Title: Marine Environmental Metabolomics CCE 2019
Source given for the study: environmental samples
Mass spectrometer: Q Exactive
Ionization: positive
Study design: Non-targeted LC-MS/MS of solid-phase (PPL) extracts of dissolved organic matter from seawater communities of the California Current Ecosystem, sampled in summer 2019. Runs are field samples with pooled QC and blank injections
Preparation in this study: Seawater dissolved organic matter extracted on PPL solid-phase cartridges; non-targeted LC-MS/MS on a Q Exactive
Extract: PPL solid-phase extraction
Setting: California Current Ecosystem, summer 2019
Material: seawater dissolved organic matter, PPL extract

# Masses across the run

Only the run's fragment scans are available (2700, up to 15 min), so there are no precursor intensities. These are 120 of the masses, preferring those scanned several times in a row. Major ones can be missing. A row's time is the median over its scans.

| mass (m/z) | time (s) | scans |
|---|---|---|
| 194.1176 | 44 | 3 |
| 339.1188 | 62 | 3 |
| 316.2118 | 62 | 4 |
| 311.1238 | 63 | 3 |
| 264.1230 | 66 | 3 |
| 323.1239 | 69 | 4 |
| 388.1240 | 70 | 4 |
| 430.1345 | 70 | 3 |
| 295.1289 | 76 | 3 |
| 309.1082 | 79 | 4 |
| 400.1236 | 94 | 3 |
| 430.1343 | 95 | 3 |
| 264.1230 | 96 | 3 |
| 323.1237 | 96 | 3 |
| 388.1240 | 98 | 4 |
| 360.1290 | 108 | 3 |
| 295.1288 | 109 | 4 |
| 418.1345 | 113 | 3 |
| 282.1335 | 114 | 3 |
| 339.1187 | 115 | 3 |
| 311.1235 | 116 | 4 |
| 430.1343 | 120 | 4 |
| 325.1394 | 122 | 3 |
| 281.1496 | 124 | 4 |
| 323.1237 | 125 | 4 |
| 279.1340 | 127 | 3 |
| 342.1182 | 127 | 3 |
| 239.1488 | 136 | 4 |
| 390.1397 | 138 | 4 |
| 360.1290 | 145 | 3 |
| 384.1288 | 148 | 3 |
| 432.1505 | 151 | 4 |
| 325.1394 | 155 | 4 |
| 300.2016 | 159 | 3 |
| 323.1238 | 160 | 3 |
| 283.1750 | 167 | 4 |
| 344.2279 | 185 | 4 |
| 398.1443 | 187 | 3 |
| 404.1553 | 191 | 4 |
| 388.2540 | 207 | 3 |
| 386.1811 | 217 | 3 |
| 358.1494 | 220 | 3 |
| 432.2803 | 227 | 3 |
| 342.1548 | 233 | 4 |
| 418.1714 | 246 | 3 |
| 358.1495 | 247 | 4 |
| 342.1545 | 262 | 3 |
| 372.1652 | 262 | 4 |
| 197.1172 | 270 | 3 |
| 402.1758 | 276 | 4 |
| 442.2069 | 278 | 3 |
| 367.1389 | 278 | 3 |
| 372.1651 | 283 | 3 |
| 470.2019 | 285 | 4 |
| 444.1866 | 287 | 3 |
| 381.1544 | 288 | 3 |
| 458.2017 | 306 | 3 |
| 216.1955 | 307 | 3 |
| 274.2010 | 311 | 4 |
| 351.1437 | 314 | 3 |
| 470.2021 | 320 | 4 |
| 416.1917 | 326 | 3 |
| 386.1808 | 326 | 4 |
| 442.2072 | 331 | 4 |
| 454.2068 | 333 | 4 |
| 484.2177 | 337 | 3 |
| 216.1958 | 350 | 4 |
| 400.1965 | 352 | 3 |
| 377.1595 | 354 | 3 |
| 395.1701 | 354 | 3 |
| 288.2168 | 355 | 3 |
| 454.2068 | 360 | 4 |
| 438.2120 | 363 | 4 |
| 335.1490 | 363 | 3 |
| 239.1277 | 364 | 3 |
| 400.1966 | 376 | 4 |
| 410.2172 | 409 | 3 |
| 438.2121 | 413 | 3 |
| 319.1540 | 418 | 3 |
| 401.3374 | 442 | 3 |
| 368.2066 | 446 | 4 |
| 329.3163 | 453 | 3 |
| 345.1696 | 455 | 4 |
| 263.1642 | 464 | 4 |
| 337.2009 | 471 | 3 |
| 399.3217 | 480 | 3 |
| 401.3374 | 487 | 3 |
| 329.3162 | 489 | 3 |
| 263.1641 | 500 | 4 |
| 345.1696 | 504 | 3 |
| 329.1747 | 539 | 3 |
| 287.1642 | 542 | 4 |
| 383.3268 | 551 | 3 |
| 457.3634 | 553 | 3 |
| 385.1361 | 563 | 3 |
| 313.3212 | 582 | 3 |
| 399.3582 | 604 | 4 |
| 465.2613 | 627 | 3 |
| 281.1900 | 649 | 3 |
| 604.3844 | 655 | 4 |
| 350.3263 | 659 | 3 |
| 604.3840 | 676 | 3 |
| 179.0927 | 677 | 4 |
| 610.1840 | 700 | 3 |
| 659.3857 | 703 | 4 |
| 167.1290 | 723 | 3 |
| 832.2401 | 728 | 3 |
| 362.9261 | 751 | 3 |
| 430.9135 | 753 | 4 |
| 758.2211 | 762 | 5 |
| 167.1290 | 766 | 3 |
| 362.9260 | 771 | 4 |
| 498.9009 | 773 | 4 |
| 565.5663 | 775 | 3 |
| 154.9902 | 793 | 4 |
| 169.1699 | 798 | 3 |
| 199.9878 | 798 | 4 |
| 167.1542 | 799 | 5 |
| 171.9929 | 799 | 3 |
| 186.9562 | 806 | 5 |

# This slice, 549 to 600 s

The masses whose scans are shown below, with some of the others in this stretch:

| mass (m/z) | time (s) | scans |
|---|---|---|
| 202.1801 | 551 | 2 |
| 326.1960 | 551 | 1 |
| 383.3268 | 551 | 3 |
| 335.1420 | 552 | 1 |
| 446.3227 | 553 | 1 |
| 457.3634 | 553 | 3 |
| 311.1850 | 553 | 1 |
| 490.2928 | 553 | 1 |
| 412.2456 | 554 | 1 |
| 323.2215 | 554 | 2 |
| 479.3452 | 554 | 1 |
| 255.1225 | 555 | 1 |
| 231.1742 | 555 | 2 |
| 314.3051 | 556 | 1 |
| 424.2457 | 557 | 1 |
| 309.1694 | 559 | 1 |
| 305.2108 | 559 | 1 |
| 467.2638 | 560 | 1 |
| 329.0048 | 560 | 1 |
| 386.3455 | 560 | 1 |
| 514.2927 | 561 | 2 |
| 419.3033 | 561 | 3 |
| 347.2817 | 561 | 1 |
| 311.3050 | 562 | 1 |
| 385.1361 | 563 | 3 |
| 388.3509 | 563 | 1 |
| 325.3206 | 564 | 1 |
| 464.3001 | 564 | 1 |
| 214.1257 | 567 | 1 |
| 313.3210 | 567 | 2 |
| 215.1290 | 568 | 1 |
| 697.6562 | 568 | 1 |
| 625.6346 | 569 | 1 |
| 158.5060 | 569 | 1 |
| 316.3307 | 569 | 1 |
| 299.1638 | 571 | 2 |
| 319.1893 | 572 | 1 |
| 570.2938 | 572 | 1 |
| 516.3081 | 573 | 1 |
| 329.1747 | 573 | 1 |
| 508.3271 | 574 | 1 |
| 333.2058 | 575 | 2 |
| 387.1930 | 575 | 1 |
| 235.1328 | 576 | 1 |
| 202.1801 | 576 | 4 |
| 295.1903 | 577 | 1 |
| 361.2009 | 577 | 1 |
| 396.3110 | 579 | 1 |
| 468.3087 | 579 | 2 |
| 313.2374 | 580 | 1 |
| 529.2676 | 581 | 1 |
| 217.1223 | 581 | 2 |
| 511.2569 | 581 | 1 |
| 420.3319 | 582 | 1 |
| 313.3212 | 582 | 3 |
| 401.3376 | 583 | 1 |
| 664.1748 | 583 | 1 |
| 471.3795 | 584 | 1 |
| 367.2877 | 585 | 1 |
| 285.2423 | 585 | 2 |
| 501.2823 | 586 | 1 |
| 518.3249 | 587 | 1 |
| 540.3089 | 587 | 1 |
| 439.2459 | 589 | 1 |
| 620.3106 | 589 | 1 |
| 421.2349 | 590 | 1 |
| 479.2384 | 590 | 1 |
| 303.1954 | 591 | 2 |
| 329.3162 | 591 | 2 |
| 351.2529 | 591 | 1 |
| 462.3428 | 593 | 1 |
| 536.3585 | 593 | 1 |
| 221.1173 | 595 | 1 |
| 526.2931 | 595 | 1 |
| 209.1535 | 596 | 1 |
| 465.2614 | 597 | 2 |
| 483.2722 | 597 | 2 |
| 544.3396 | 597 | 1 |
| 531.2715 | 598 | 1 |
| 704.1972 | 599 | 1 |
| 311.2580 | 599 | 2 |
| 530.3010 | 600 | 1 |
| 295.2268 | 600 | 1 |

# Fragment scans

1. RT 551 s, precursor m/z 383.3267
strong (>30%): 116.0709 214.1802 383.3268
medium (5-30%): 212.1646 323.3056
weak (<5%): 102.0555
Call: Fragments: 214.1802 C12H24NO2+, 212.1646 C12H22NO2+, 116.0709 C5H10NO2+, 102.0555 C4H8NO2+. Tentative composition C22H43N2O3+. (p = 0.81)

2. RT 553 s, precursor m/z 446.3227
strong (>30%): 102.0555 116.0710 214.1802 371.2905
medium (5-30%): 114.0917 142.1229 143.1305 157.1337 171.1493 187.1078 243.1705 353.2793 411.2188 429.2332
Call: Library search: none. Ranked ion formulas (unconfirmed): C22H44N3O6+, score 0.11. By mass alone: 157.1337 C8H17N2O+, 142.1229 C8H16NO+, 116.0710 C5H10NO2+, 114.0917 C6H12NO+, 102.0555 C4H8NO2+.

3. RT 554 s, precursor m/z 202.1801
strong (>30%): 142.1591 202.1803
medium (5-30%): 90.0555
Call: Assigned product ions: 142.1591 C9H20N+, 90.0555 C3H8NO2+. C11H24NO2+; most likely C11H23NO2 as [M+H]+. No structure assigned. (p = 0.97)

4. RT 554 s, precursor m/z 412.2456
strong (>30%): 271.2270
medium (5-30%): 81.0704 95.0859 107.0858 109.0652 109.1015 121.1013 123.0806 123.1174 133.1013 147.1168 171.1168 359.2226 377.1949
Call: Level 3: LPE 13:0 | C18H38NO7P | [M+H]+.

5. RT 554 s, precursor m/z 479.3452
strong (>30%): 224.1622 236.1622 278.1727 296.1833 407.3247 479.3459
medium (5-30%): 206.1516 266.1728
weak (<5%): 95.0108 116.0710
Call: Tentative composition C25H48N2NaO5+. Another ion of the same compound would help confirm this. (p = 0.79)

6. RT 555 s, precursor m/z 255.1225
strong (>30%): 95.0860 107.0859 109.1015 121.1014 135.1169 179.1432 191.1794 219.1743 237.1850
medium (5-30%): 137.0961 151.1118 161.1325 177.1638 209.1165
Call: Fragment formulas: 121.1014 C9H13+, 109.1015 C8H13+, 107.0859 C8H11+. Tentative composition C13H19O5+. (p = 0.65)

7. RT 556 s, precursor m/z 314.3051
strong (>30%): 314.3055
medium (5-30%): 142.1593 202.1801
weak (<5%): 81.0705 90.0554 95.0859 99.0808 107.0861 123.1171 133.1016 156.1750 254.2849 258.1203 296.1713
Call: Assigned product ions: 202.1801 C11H24NO2+, 142.1593 C9H20N+, 107.0861 C8H11+, 95.0859 C7H11+, 90.0554 C3H8NO2+, 81.0705 C6H9+. Tentative composition C19H40NO2+. (p = 0.87)

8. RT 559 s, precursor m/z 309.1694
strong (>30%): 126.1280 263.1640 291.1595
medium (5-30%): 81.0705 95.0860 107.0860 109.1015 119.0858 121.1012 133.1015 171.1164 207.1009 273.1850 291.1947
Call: Composition C17H25O5+; not identified further. This scan alone may not settle the call. (p = 0.96)

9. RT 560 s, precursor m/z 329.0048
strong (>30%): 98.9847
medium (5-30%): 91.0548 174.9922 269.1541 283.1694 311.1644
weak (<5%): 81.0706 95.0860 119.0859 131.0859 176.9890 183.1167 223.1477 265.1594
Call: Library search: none. Ranked ion formulas (unconfirmed): C12H10O9P+, score 0.10. By mass alone: 91.0548 C7H7+.

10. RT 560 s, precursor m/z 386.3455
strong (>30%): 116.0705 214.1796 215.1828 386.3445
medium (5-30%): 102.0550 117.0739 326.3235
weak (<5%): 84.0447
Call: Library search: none. No formula scored well. By mass alone: 116.0705 C5H10NO2+, 102.0550 C4H8NO2+.

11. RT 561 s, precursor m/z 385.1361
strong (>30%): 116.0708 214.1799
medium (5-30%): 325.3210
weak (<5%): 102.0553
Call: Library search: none. Ranked ion formulas (unconfirmed): C16H25N4O3S2+, score 0.12. By mass alone: 116.0708 C5H10NO2+.

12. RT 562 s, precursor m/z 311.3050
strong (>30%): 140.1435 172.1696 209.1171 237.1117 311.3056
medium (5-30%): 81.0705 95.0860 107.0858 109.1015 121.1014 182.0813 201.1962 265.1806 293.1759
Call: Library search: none. No formula scored well. By mass alone: 140.1435 C9H18N+, 109.1015 C8H13+, 107.0858 C8H11+, 95.0860 C7H11+, 81.0705 C6H9+.

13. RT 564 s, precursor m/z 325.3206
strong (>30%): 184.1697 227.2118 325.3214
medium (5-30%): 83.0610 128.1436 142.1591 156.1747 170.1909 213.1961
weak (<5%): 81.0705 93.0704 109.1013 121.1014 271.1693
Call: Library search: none. Ranked ion formulas (unconfirmed): C20H41N2O+, score 0.28. By mass alone: 170.1909 C11H24N+, 156.1747 C10H22N+, 142.1591 C9H20N+, 128.1436 C8H18N+, 83.0610 C4H7N2+.

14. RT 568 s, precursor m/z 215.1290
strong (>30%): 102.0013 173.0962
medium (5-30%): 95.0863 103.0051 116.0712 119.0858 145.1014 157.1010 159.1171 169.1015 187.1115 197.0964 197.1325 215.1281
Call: Composition C11H20NOS+; not identified further. The selected precursor is its M+1 isotope peak.

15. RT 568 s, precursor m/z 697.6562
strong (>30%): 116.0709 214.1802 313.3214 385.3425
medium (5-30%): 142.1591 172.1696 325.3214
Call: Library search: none. Ranked ion formulas (unconfirmed): C41H85N4O4+, score 0.10. By mass alone: 142.1591 C9H20N+, 116.0709 C5H10NO2+.

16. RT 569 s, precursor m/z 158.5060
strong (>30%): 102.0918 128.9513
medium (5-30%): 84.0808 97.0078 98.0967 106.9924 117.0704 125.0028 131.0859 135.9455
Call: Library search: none. No formula scored well.

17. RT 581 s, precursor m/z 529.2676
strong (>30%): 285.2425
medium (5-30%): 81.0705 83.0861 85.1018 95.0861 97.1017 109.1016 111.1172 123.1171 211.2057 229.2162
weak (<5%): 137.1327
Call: Likely the lipid SQMG 14:0 (C23H44O11S, [M+H]+). (p = 0.83)

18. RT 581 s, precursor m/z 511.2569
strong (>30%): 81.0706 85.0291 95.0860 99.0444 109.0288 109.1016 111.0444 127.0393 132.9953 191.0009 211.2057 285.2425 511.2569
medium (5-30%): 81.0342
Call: Likely the lipid SQMG 14:0 (C23H44O11S, [M+H-H2O]+). This scan alone may not settle the call. (p = 0.71)

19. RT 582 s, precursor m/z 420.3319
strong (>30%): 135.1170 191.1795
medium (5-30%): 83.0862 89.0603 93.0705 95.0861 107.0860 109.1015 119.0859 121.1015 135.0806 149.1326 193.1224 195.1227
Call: Peaks explained: 191.1795 C14H23+, 135.1170 C10H15+, 121.1015 C9H13+, 107.0860 C8H11+. C22H46NO6+; most likely C22H42O6 as [M+NH4]+. No structure assigned. (p = 0.87)

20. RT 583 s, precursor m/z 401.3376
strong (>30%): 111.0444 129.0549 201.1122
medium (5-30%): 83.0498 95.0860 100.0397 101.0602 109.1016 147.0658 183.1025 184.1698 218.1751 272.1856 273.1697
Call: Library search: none. Ranked ion formulas (unconfirmed): C22H45N2O4+, score 0.65. If right, neutral C22H44N2O4, [M+H]+. Assuming C22H45N2O4+: fragment formulas: 218.1751 C11H24NO3+, 201.1122 C10H17O4+, 184.1698 C11H22NO+, 129.0549 C6H9O3+, 111.0444 C6H7O2+, 101.0602 C5H9O2+.

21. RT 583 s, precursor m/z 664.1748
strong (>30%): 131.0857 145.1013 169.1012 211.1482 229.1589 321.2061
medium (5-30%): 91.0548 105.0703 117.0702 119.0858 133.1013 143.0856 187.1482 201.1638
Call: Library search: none. No formula scored well. By mass alone: 169.1012 C13H13+, 143.0856 C11H11+, 133.1013 C10H13+, 131.0857 C10H11+, 117.0702 C9H9+.

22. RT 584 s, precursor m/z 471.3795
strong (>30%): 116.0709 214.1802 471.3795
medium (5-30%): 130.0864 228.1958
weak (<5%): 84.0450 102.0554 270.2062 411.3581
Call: C26H51N2O5+; most likely C26H50N2O5 as [M+H]+. No structure assigned. (p = 0.85) Class: Carboxylic acids and derivatives.

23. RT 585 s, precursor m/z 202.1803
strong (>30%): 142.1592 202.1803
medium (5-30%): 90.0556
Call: Peaks explained: 142.1592 C9H20N+, 90.0556 C3H8NO2+. C11H24NO2+; most likely C11H23NO2 as [M+H]+. No structure assigned. (p = 0.97)

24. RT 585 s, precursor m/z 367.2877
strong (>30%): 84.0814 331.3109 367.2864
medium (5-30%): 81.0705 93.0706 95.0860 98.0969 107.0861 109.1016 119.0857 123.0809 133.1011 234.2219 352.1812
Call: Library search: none. No formula scored well. By mass alone: 119.0857 C9H11+, 98.0969 C6H12N+, 95.0860 C7H11+, 84.0814 C5H10N+, 81.0705 C6H9+.

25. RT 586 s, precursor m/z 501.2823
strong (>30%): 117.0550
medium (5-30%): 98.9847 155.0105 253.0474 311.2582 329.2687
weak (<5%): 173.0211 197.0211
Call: Assigned product ions: 329.2687 C19H37O4+, 155.0105 C3H8O5P+, 117.0550 C5H9O3+, 98.9847 H4O4P+. A weak lead: LPG 16:0;O, C22H45O10P, [M+H]+. (p = 0.63)

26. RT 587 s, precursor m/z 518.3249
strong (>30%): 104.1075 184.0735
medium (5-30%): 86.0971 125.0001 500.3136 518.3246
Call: Assigned product ions: 184.0735 C5H15NO4P+, 125.0001 C2H6O4P+, 104.1075 C5H14NO+, 86.0971 C5H12N+. Level 3: LPC 18:3 | C26H48NO7P | [M+H]+.

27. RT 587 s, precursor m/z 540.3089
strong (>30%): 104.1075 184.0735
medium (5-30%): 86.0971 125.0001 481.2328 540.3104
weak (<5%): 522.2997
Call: Appears at about the same time as scan 26, and together they fit one molecule, C26H48NO7P, as [M+H]+ there and [M+Na]+ here. Going by this scan only: Composition C28H47NO7P+; not identified further. This scan alone may not settle the call. (p = 0.96)

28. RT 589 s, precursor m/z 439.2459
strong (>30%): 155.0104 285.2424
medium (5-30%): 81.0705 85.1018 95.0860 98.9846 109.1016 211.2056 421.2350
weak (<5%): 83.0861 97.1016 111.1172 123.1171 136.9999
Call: Fragment formulas: 155.0104 C3H8O5P+, 98.9846 H4O4P+, 95.0860 C7H11+, 81.0705 C6H9+. Composition C20H40O8P+; not identified further.

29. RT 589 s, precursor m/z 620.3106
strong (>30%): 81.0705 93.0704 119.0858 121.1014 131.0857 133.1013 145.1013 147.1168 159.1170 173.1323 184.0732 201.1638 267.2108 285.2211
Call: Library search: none. No formula scored well. By mass alone: 147.1168 C11H15+, 133.1013 C10H13+, 131.0857 C10H11+, 121.1014 C9H13+, 119.0858 C9H11+.

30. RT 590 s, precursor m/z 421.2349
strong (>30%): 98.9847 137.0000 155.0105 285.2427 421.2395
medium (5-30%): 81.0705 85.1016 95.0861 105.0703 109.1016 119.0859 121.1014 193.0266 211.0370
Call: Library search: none. Ranked ion formulas (unconfirmed): C20H38O7P+, score 0.39. By mass alone: 119.0859 C9H11+, 109.1016 C8H13+, 95.0861 C7H11+, 85.1016 C6H13+, 81.0705 C6H9+.

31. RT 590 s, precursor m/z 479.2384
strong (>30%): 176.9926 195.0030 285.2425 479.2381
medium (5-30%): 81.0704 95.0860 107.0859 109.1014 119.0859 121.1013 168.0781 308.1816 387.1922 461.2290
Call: Assigned ions: 285.2425 C17H33O3+, 195.0030 C3H9NaO6P+, 176.9926 C3H7NaO5P+. C20H41NaO9P+; most likely C20H41O9P as [M+Na]+. No structure assigned. (p = 0.96) Class: Glycerophospholipids.

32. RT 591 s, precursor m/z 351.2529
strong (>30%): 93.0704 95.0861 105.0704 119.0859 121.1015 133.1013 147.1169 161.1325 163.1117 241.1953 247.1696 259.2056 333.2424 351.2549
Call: C21H35O4+; most likely C21H34O4 as [M+H]+. No structure assigned. (p = 0.86)

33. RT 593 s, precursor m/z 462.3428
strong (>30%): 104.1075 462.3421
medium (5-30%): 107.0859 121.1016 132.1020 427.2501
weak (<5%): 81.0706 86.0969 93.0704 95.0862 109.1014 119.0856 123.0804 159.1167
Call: Fragment formulas: 132.1020 C6H14NO2+, 121.1016 C9H13+, 104.1075 C5H14NO+. Tentatively LDGCC 14:0, CCCCCCCCCCCCCC(=O)OCC(O)COC(OCC[N+](C)(C)C)C(=O)[O-] or a related isomer (C24H47NO7, [M+H]+). (p = 0.64).
Chance of each structure for C24H47NO7 [M+H]+: LDGCC 14:0, CCCCCCCCCCCCCC(=O)OCC(O)COC(OCC[N+](C)(C)C)C(=O)[O-] 0.43; not listed 0.57

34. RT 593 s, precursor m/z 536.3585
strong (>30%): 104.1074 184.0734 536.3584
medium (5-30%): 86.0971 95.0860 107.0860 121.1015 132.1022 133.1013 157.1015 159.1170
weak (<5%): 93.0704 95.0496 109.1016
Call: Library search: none. Ranked ion formulas (unconfirmed): C30H50NO7+, score 0.90. Assuming C30H50NO7+: fragment formulas: 132.1022 C6H14NO2+, 104.1074 C5H14NO+, 86.0971 C5H12N+.

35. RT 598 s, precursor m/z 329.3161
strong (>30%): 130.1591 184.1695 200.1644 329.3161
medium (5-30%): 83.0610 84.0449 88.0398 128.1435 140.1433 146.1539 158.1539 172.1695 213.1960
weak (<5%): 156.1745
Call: Assigned product ions: 213.1960 C12H25N2O+, 200.1644 C11H22NO2+, 184.1695 C11H22NO+, 172.1695 C10H22NO+, 130.1591 C8H20N+, 88.0398 C3H6NO2+. C19H41N2O2+; most likely C19H40N2O2 as [M+H]+. No structure assigned. (p = 0.83)

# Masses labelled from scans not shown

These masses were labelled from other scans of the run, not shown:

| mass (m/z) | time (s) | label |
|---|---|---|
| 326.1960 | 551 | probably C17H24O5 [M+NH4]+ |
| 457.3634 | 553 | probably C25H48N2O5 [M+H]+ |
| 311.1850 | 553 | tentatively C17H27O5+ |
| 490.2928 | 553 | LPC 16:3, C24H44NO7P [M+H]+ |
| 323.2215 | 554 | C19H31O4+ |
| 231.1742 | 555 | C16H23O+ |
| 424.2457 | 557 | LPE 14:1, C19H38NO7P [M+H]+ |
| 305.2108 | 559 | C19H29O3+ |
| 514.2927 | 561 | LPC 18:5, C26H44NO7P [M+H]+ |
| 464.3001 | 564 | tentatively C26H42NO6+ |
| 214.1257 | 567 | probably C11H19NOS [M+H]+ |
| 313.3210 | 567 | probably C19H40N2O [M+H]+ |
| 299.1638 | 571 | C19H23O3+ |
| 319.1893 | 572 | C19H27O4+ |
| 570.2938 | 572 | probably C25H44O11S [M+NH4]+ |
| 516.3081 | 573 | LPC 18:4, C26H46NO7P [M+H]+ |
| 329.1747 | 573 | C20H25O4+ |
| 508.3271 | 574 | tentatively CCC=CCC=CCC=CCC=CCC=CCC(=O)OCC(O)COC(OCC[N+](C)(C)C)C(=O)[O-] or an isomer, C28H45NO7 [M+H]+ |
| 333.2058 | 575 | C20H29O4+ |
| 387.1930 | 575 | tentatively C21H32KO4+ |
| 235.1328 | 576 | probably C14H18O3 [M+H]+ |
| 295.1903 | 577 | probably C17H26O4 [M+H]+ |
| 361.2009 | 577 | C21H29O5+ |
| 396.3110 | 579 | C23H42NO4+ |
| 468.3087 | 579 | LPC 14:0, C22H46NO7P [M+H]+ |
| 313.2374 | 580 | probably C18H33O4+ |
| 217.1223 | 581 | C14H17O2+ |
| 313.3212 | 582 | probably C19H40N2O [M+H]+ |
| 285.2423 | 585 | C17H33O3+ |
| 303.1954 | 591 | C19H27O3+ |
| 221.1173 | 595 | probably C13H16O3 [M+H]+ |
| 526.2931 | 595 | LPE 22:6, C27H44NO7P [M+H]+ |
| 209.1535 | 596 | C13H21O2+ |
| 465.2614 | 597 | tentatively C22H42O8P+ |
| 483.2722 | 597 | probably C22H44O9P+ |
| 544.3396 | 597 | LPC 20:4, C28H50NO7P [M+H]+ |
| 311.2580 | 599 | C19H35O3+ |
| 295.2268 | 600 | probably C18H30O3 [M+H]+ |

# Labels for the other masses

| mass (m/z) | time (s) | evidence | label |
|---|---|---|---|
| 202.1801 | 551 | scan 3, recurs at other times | probably C11H23NO2 [M+H]+ (perhaps background, or a peak's tail) |
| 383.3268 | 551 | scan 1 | tentatively C22H43N2O3+ |
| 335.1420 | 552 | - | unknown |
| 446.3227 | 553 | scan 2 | unknown |
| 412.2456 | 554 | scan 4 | LPE 13:0, C18H38NO7P [M+H]+ |
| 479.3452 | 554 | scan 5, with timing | probably [M+Na]+ of the molecule that gives 457.3634 (C25H48N2O5) |
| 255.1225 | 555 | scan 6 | tentatively C13H19O5+ |
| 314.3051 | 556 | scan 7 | tentatively C19H40NO2+ |
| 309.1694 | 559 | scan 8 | probably C17H25O5+ |
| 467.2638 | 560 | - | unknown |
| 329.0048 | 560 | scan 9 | unknown |
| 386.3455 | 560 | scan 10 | unknown |
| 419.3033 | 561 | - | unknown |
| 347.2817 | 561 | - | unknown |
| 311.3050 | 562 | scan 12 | unknown |
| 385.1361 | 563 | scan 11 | unknown |
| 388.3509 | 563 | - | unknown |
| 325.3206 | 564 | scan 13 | unknown |
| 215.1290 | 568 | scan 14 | perhaps an isotope peak of C11H20NOS+ |
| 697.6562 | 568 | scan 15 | unknown |
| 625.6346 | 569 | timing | probably [2M+H]+ of the molecule that gives 313.3210 (C19H40N2O) |
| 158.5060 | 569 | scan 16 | unknown |
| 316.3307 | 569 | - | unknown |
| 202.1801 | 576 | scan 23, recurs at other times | probably C11H23NO2 [M+H]+ (perhaps background, or a peak's tail) |
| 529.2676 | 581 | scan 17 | likely SQMG 14:0, C23H44O11S [M+H]+ |
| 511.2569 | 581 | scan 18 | likely SQMG 14:0, C23H44O11S [M+H-H2O]+ |
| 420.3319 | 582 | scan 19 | probably C22H42O6 [M+NH4]+ |
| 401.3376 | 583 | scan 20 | unknown |
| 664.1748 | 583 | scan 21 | unknown |
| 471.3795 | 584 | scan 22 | probably C26H50N2O5 [M+H]+ |
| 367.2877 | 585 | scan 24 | unknown |
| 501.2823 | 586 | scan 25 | tentatively LPG 16:0;O, C22H45O10P [M+H]+ |
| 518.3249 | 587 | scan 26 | LPC 18:3, C26H48NO7P [M+H]+ |
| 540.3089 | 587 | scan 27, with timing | probably C28H47NO7P+, though it may just be [M+Na]+ of the molecule that gives 518.3249 (LPC 18:3) |
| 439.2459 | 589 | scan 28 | probably C20H40O8P+ |
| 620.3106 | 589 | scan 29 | unknown |
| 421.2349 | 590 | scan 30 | unknown |
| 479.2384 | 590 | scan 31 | probably C20H41O9P [M+Na]+ |
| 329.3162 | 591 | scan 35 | probably C19H40N2O2 [M+H]+ |
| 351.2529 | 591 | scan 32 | probably C21H34O4 [M+H]+ |
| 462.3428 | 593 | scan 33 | tentatively LDGCC 14:0 or an isomer, C24H47NO7 [M+H]+ |
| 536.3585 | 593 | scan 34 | unknown |
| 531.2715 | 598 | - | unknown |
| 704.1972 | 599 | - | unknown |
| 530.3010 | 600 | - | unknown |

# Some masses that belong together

- At 553 s, 2 masses probably come from one molecule, C25H48N2O5: 457.3634 [M+H]+ and 479.3452 [M+Na]+.
- At 567 s, 2 masses probably come from one molecule, C19H40N2O: 313.3210 [M+H]+ and 625.6346 [2M+H]+.